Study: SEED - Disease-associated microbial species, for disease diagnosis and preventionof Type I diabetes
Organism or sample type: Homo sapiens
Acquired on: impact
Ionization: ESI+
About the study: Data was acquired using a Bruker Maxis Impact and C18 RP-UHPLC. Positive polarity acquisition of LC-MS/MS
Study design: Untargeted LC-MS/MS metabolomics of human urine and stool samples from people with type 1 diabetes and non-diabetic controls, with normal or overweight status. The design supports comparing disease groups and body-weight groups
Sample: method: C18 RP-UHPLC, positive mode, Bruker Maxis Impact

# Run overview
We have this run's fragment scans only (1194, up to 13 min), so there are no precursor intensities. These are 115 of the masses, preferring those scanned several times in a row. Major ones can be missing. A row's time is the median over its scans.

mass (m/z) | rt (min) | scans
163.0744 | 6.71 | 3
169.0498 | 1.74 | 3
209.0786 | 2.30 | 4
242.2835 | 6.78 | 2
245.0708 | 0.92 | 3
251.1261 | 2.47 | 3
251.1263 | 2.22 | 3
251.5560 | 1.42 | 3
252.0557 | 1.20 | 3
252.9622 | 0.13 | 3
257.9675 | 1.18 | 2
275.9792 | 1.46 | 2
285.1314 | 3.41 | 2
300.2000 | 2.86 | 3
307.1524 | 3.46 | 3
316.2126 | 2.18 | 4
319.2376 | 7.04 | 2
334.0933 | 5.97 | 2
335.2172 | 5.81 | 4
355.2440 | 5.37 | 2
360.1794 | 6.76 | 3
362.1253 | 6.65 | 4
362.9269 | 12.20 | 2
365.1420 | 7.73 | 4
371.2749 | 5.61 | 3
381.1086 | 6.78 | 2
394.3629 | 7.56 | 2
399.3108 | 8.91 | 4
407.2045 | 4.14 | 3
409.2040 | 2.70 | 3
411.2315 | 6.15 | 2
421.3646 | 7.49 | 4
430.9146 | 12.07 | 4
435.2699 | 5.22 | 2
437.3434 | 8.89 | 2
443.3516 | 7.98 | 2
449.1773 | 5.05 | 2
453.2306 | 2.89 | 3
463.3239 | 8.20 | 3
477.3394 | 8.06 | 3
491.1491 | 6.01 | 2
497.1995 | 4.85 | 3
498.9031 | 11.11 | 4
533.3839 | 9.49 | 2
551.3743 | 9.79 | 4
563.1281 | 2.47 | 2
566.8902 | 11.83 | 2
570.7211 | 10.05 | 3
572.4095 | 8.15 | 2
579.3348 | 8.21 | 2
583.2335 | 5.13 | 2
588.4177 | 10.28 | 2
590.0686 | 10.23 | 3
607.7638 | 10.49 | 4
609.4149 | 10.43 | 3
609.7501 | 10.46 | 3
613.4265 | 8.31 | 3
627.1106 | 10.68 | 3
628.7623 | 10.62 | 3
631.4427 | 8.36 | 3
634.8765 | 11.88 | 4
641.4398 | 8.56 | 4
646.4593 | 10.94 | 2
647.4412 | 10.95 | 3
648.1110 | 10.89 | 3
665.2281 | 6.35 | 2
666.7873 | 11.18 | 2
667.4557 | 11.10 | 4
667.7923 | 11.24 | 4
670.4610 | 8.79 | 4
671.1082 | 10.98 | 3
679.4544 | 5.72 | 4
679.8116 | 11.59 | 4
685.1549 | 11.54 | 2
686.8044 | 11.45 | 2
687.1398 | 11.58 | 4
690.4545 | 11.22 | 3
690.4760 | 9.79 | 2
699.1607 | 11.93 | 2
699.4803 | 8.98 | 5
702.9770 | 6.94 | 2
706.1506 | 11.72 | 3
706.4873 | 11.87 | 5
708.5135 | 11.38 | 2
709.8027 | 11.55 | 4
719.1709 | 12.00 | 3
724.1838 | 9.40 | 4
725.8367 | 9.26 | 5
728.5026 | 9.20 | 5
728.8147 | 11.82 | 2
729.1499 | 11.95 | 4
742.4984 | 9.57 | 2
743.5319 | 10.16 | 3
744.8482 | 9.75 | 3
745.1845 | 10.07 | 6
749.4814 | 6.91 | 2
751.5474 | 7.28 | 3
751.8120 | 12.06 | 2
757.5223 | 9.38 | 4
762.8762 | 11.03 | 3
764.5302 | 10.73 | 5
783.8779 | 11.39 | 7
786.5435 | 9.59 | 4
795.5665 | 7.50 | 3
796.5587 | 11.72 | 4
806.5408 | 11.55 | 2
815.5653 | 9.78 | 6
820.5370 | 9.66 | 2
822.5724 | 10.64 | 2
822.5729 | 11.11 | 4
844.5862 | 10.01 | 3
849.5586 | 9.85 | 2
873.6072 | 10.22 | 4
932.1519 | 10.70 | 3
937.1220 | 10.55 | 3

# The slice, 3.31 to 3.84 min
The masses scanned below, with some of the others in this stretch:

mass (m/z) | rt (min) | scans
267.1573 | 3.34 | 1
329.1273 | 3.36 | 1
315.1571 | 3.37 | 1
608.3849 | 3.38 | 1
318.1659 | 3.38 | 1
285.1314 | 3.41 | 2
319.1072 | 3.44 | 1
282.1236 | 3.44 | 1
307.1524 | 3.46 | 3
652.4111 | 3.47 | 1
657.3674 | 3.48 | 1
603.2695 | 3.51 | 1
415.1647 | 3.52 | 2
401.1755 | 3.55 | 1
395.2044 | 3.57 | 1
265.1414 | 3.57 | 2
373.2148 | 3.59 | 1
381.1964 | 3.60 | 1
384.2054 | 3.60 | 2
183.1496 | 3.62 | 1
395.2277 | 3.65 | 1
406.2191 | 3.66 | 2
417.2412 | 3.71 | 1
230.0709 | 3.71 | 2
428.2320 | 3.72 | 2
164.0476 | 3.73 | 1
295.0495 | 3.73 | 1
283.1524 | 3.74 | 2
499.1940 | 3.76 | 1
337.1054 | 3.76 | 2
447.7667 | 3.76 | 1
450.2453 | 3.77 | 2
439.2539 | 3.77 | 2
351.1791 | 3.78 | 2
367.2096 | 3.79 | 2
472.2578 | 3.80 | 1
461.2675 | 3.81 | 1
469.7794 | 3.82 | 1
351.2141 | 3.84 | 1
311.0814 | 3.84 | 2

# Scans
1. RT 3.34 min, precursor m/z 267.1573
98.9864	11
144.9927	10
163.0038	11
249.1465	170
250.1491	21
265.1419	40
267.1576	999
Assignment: Losses from the precursor: H2O to 249.1465. Formula candidates: C15H23O4+, score 0.77. Top candidate: [M+H]+ of C15H22O4.

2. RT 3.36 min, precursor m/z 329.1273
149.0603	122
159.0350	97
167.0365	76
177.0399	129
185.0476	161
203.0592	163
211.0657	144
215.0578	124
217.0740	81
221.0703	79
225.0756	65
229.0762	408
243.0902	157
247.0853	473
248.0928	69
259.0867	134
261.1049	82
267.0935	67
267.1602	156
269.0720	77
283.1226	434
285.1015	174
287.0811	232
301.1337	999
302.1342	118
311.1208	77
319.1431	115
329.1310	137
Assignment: Losses from the precursor: CO to 301.1337, C3H6 to 287.0811, CH2O2 to 283.1226. Formula candidates: C12H27O6P2+, score 0.14.

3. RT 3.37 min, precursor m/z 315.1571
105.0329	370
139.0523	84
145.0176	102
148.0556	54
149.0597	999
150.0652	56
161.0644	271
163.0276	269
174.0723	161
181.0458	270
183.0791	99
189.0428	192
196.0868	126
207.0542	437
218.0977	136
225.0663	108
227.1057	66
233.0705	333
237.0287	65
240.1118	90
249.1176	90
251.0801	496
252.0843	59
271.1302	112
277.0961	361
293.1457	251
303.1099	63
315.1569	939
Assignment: Best ion formula, uncertain: C19H23O4+. Some main peaks are unassigned, so the spectrum may be mixed.

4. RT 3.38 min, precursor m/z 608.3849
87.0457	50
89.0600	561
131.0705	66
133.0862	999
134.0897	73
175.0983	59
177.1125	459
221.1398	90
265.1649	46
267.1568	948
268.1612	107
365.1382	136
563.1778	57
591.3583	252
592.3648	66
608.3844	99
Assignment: Likely HO-PEG13-OH, OCCOCCOCCOCCOCCOCCOCCOCCOCCOCCOCCOCCOCCO (C26H54O14, [M+NH4]+). Estimated probability 0.72.
Possible structures for C26H54O14 [M+NH4]+ (probability): HO-PEG13-OH, OCCOCCOCCOCCOCCOCCOCCOCCOCCOCCOCCOCCOCCO, p=72%; something else, p=28%
Peak formulas, by exact mass: 608.3844 = C26H58NO14+ (precursor); 591.3583 = C26H55O14+ loss of NH3; 267.1568 = C15H23O4+; 265.1649 = C12H25O6+ from *CCOCCOCCOCCOCCOCCO; 221.1398 = C10H21O5+ from *CCOCCOCCOCCOCCO; 177.1125 = C8H17O4+ from *CCOCCOCCOCCO; 175.0983 = C8H15O4+; 133.0862 = C6H13O3+ from *CCOCCOCCO; 131.0705 = C6H11O3+; 89.0600 = C4H9O2+ from *CCOCCO; 87.0457 = C4H7O2+

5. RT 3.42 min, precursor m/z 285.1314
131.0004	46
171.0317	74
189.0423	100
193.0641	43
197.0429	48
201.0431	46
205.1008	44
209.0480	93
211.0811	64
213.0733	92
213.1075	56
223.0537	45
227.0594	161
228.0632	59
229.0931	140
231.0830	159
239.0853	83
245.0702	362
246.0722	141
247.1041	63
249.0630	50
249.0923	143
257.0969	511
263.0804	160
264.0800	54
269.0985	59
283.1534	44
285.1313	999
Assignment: Reads as calcium adduct ion (CaC12H25N2OS+). Estimated probability 0.67.

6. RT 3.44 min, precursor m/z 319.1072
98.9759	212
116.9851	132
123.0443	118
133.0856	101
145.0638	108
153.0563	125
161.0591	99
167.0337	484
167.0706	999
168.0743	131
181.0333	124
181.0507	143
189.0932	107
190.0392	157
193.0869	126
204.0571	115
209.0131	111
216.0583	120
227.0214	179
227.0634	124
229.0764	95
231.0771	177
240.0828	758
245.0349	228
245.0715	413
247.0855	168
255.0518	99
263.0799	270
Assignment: Unassigned.

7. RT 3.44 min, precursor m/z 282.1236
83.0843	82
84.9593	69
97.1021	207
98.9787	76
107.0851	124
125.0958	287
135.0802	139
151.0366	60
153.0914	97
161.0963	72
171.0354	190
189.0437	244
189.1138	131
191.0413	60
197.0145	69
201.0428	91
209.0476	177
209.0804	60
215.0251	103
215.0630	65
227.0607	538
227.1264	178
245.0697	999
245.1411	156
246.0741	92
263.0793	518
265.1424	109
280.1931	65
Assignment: Low-mass fragments fit 97.1021 C7H13+, 83.0843 C6H11+. Formula candidates: C16H16N3O2+, score 0.15.

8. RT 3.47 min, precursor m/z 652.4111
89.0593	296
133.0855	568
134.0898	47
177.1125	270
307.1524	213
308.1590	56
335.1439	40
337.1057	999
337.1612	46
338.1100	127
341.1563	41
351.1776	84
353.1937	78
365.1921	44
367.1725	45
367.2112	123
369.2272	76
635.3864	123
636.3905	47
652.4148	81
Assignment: Ion formula C28H62NO15+; adduct and structure open. Estimated probability 0.98. Likely class: Organooxygen compounds.
Peak formulas, by exact mass: 652.4148 = C28H62NO15+ (precursor); 635.3864 = C28H59O15+ loss of NH3; 307.1524 = C17H23O5+; 177.1125 = C8H17O4+; 133.0855 = C6H13O3+; 89.0593 = C4H9O2+

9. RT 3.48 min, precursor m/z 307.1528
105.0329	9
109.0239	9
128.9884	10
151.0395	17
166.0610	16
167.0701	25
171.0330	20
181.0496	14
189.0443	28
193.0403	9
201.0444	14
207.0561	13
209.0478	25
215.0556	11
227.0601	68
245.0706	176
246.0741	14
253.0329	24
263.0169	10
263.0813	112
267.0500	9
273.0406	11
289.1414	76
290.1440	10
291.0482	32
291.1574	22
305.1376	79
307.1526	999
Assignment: Ion formula C15H24NaO5+; adduct and structure open. A better scan would help confirm this.

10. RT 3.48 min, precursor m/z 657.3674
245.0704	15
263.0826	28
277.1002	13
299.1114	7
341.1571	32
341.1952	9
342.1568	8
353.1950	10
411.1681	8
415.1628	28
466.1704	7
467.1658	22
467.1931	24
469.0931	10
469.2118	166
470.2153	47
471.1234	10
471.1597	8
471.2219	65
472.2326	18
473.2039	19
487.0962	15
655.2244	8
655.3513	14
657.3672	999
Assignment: Ion formula C28H58NaO15+; adduct and structure open. This ion alone may not settle the call.

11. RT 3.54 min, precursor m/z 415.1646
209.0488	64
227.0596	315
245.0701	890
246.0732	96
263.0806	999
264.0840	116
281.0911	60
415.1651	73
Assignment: Formula candidates: C17H27N4O6S+, score 0.10.

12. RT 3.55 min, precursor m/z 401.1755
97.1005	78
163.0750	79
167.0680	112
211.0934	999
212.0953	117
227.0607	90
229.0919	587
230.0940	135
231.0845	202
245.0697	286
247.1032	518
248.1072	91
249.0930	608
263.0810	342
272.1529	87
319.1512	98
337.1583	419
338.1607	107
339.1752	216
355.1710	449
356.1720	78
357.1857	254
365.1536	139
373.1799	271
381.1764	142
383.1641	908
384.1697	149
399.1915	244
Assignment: Losses from the precursor: H2O to 383.1641, CO to 373.1799, CH2O2 to 355.1710, CH2O2 + H2O to 337.1583. Low-mass fragments fit 97.1005 C7H13+. Formula candidates: C18H29N2O6S+, score 0.26.

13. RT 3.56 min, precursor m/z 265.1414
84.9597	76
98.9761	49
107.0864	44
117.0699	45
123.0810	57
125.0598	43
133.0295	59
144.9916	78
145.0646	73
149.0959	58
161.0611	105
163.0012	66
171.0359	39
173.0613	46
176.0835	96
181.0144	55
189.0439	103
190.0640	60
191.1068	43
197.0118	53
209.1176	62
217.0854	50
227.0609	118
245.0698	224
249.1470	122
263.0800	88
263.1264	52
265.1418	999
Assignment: Ion formula C15H21O4+; adduct and structure open. A better scan would help confirm this.

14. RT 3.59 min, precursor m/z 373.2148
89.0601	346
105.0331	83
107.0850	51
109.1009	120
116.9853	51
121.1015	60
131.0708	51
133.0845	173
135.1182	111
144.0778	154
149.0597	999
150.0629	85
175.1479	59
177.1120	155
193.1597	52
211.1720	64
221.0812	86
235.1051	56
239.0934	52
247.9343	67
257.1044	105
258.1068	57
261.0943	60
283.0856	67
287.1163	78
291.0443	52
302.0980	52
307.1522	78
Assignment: Low-mass fragments fit 135.1182 C10H15+, 89.0601 C4H9O2+. Commonly read as 89.0601 (polyethylene glycol unit), though other structures fit.

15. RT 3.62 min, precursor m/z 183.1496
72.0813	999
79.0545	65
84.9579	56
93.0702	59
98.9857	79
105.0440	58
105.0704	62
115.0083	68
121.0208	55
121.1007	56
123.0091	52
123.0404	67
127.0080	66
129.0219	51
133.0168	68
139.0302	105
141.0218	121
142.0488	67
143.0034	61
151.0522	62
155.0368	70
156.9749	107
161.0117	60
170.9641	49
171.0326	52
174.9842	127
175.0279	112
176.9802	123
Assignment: Best ion formula, uncertain: C10H19N2O+. Estimated probability 0.56.
Peak formulas, by exact mass: 121.1007 = C9H13+ loss of CH6N2O; 105.0704 = C8H9+; 93.0702 = C7H9+ loss of C3H10N2O; 79.0545 = C6H7+; 72.0813 = C4H10N+

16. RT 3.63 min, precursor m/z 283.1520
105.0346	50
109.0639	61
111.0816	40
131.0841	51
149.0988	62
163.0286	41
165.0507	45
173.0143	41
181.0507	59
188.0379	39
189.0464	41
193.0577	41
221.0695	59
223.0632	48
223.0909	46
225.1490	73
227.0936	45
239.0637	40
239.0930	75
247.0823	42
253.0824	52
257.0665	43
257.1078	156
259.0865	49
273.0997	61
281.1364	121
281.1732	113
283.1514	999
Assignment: No annotation.

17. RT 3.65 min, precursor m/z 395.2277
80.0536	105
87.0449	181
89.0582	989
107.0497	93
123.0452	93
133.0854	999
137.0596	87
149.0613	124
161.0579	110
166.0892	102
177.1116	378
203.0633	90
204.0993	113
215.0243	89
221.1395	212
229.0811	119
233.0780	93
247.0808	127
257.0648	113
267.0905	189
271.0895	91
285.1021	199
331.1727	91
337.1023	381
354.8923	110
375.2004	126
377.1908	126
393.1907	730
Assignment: Low-mass fragments fit 89.0582 C4H9O2+, 87.0449 C4H7O2+. Commonly read as 89.0582 (polyethylene glycol unit), though other structures fit.

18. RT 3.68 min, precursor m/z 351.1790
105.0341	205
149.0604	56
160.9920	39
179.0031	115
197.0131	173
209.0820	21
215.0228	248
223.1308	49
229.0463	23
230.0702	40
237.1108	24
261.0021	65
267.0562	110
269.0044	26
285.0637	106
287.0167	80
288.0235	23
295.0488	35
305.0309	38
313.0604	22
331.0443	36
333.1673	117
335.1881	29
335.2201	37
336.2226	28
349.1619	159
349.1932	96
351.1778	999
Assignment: Best ion formula, uncertain: C17H28NaO6+. This spectrum alone may not be enough to confirm it.

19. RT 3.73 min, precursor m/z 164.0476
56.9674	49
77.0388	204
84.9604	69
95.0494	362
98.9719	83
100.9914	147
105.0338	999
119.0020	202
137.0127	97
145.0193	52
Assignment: Formula candidates: C7H6N3O2+, score 0.10.

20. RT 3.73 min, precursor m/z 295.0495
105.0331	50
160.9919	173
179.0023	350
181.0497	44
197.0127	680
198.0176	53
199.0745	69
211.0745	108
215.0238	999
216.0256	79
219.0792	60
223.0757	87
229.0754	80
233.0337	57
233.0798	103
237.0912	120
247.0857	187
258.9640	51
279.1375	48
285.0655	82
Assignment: Reads as metal adduct ion. Estimated probability 0.59.

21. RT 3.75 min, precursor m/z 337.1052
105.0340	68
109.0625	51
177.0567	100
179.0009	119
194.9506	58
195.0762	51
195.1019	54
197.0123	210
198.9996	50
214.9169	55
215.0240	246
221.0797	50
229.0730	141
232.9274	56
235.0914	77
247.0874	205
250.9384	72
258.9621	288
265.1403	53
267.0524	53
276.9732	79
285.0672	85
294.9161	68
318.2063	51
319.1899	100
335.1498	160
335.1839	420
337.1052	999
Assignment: Best ion formula, uncertain: C18H18NaO5+. A better scan would help confirm this.

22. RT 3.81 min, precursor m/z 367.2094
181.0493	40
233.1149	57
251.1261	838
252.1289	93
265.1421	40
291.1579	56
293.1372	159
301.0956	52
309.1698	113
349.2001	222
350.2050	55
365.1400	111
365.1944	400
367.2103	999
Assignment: Best ion formula, uncertain: C18H32NaO6+. Estimated probability 0.51.
Peak formulas, by exact mass: 367.2103 = C18H32NaO6+ (precursor); 349.2001 = C18H30NaO5+ loss of H2O; 293.1372 = C14H22NaO5+ loss of C4H10O; 251.1261 = C12H20NaO4+; 233.1149 = C12H18NaO3+

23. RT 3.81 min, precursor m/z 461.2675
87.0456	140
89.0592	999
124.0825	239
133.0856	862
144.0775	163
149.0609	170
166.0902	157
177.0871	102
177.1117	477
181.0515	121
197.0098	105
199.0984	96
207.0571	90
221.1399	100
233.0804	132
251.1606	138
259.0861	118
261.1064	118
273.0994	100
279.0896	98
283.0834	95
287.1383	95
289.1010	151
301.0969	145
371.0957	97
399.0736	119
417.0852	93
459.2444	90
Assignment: Low-mass fragments fit 89.0592 C4H9O2+, 87.0456 C4H7O2+. Commonly read as 89.0592 (polyethylene glycol unit), though other structures fit.

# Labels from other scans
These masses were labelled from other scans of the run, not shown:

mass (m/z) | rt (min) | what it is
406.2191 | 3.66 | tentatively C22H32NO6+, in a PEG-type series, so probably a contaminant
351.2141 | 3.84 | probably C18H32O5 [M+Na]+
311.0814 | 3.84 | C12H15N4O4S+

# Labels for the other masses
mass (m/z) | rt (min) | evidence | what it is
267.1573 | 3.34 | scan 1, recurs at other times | not assigned (perhaps background, or a peak's tail)
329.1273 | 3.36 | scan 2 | not assigned
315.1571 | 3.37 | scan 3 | tentatively C19H23O4+ (the spectrum may be mixed)
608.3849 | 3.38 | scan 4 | likely HO-PEG13-OH, C26H54O14 [M+NH4]+, usually a lab contaminant
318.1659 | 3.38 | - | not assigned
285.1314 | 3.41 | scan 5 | probably a calcium adduct ion
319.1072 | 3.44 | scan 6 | not assigned
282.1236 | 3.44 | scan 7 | not assigned
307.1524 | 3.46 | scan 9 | probably C15H24NaO5+
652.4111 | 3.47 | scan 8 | C28H62NO15+
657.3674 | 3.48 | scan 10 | probably C28H58NaO15+
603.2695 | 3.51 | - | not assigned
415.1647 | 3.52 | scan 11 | not assigned
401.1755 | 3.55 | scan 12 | not assigned
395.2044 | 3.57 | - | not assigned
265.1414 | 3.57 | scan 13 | probably C15H21O4+
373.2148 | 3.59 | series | likely an ethoxylated polymer, in a series with steps of C2H4O
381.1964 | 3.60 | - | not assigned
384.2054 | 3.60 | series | likely an ethoxylated polymer, in a series with steps of C2H4O
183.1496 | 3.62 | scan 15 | tentatively C10H19N2O+
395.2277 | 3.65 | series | likely an ethoxylated polymer, in a series with steps of C2H4O
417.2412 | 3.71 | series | likely an ethoxylated polymer, in a series with steps of C2H4O
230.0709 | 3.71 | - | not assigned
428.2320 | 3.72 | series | likely an ethoxylated polymer, in a series with steps of C2H4O
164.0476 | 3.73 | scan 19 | not assigned
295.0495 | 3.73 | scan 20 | probably a metal adduct ion
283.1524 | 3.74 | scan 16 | not assigned
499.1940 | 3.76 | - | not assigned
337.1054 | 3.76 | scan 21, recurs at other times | tentatively C18H18NaO5+ (perhaps background, or a peak's tail)
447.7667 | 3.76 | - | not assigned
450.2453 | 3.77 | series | likely an ethoxylated polymer, in a series with steps of C2H4O
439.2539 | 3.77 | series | likely an ethoxylated polymer, in a series with steps of C2H4O
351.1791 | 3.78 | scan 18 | tentatively C17H28NaO6+
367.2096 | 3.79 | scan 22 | tentatively C18H32NaO6+
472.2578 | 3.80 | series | likely an ethoxylated polymer, in a series with steps of C2H4O
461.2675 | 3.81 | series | likely an ethoxylated polymer, in a series with steps of C2H4O
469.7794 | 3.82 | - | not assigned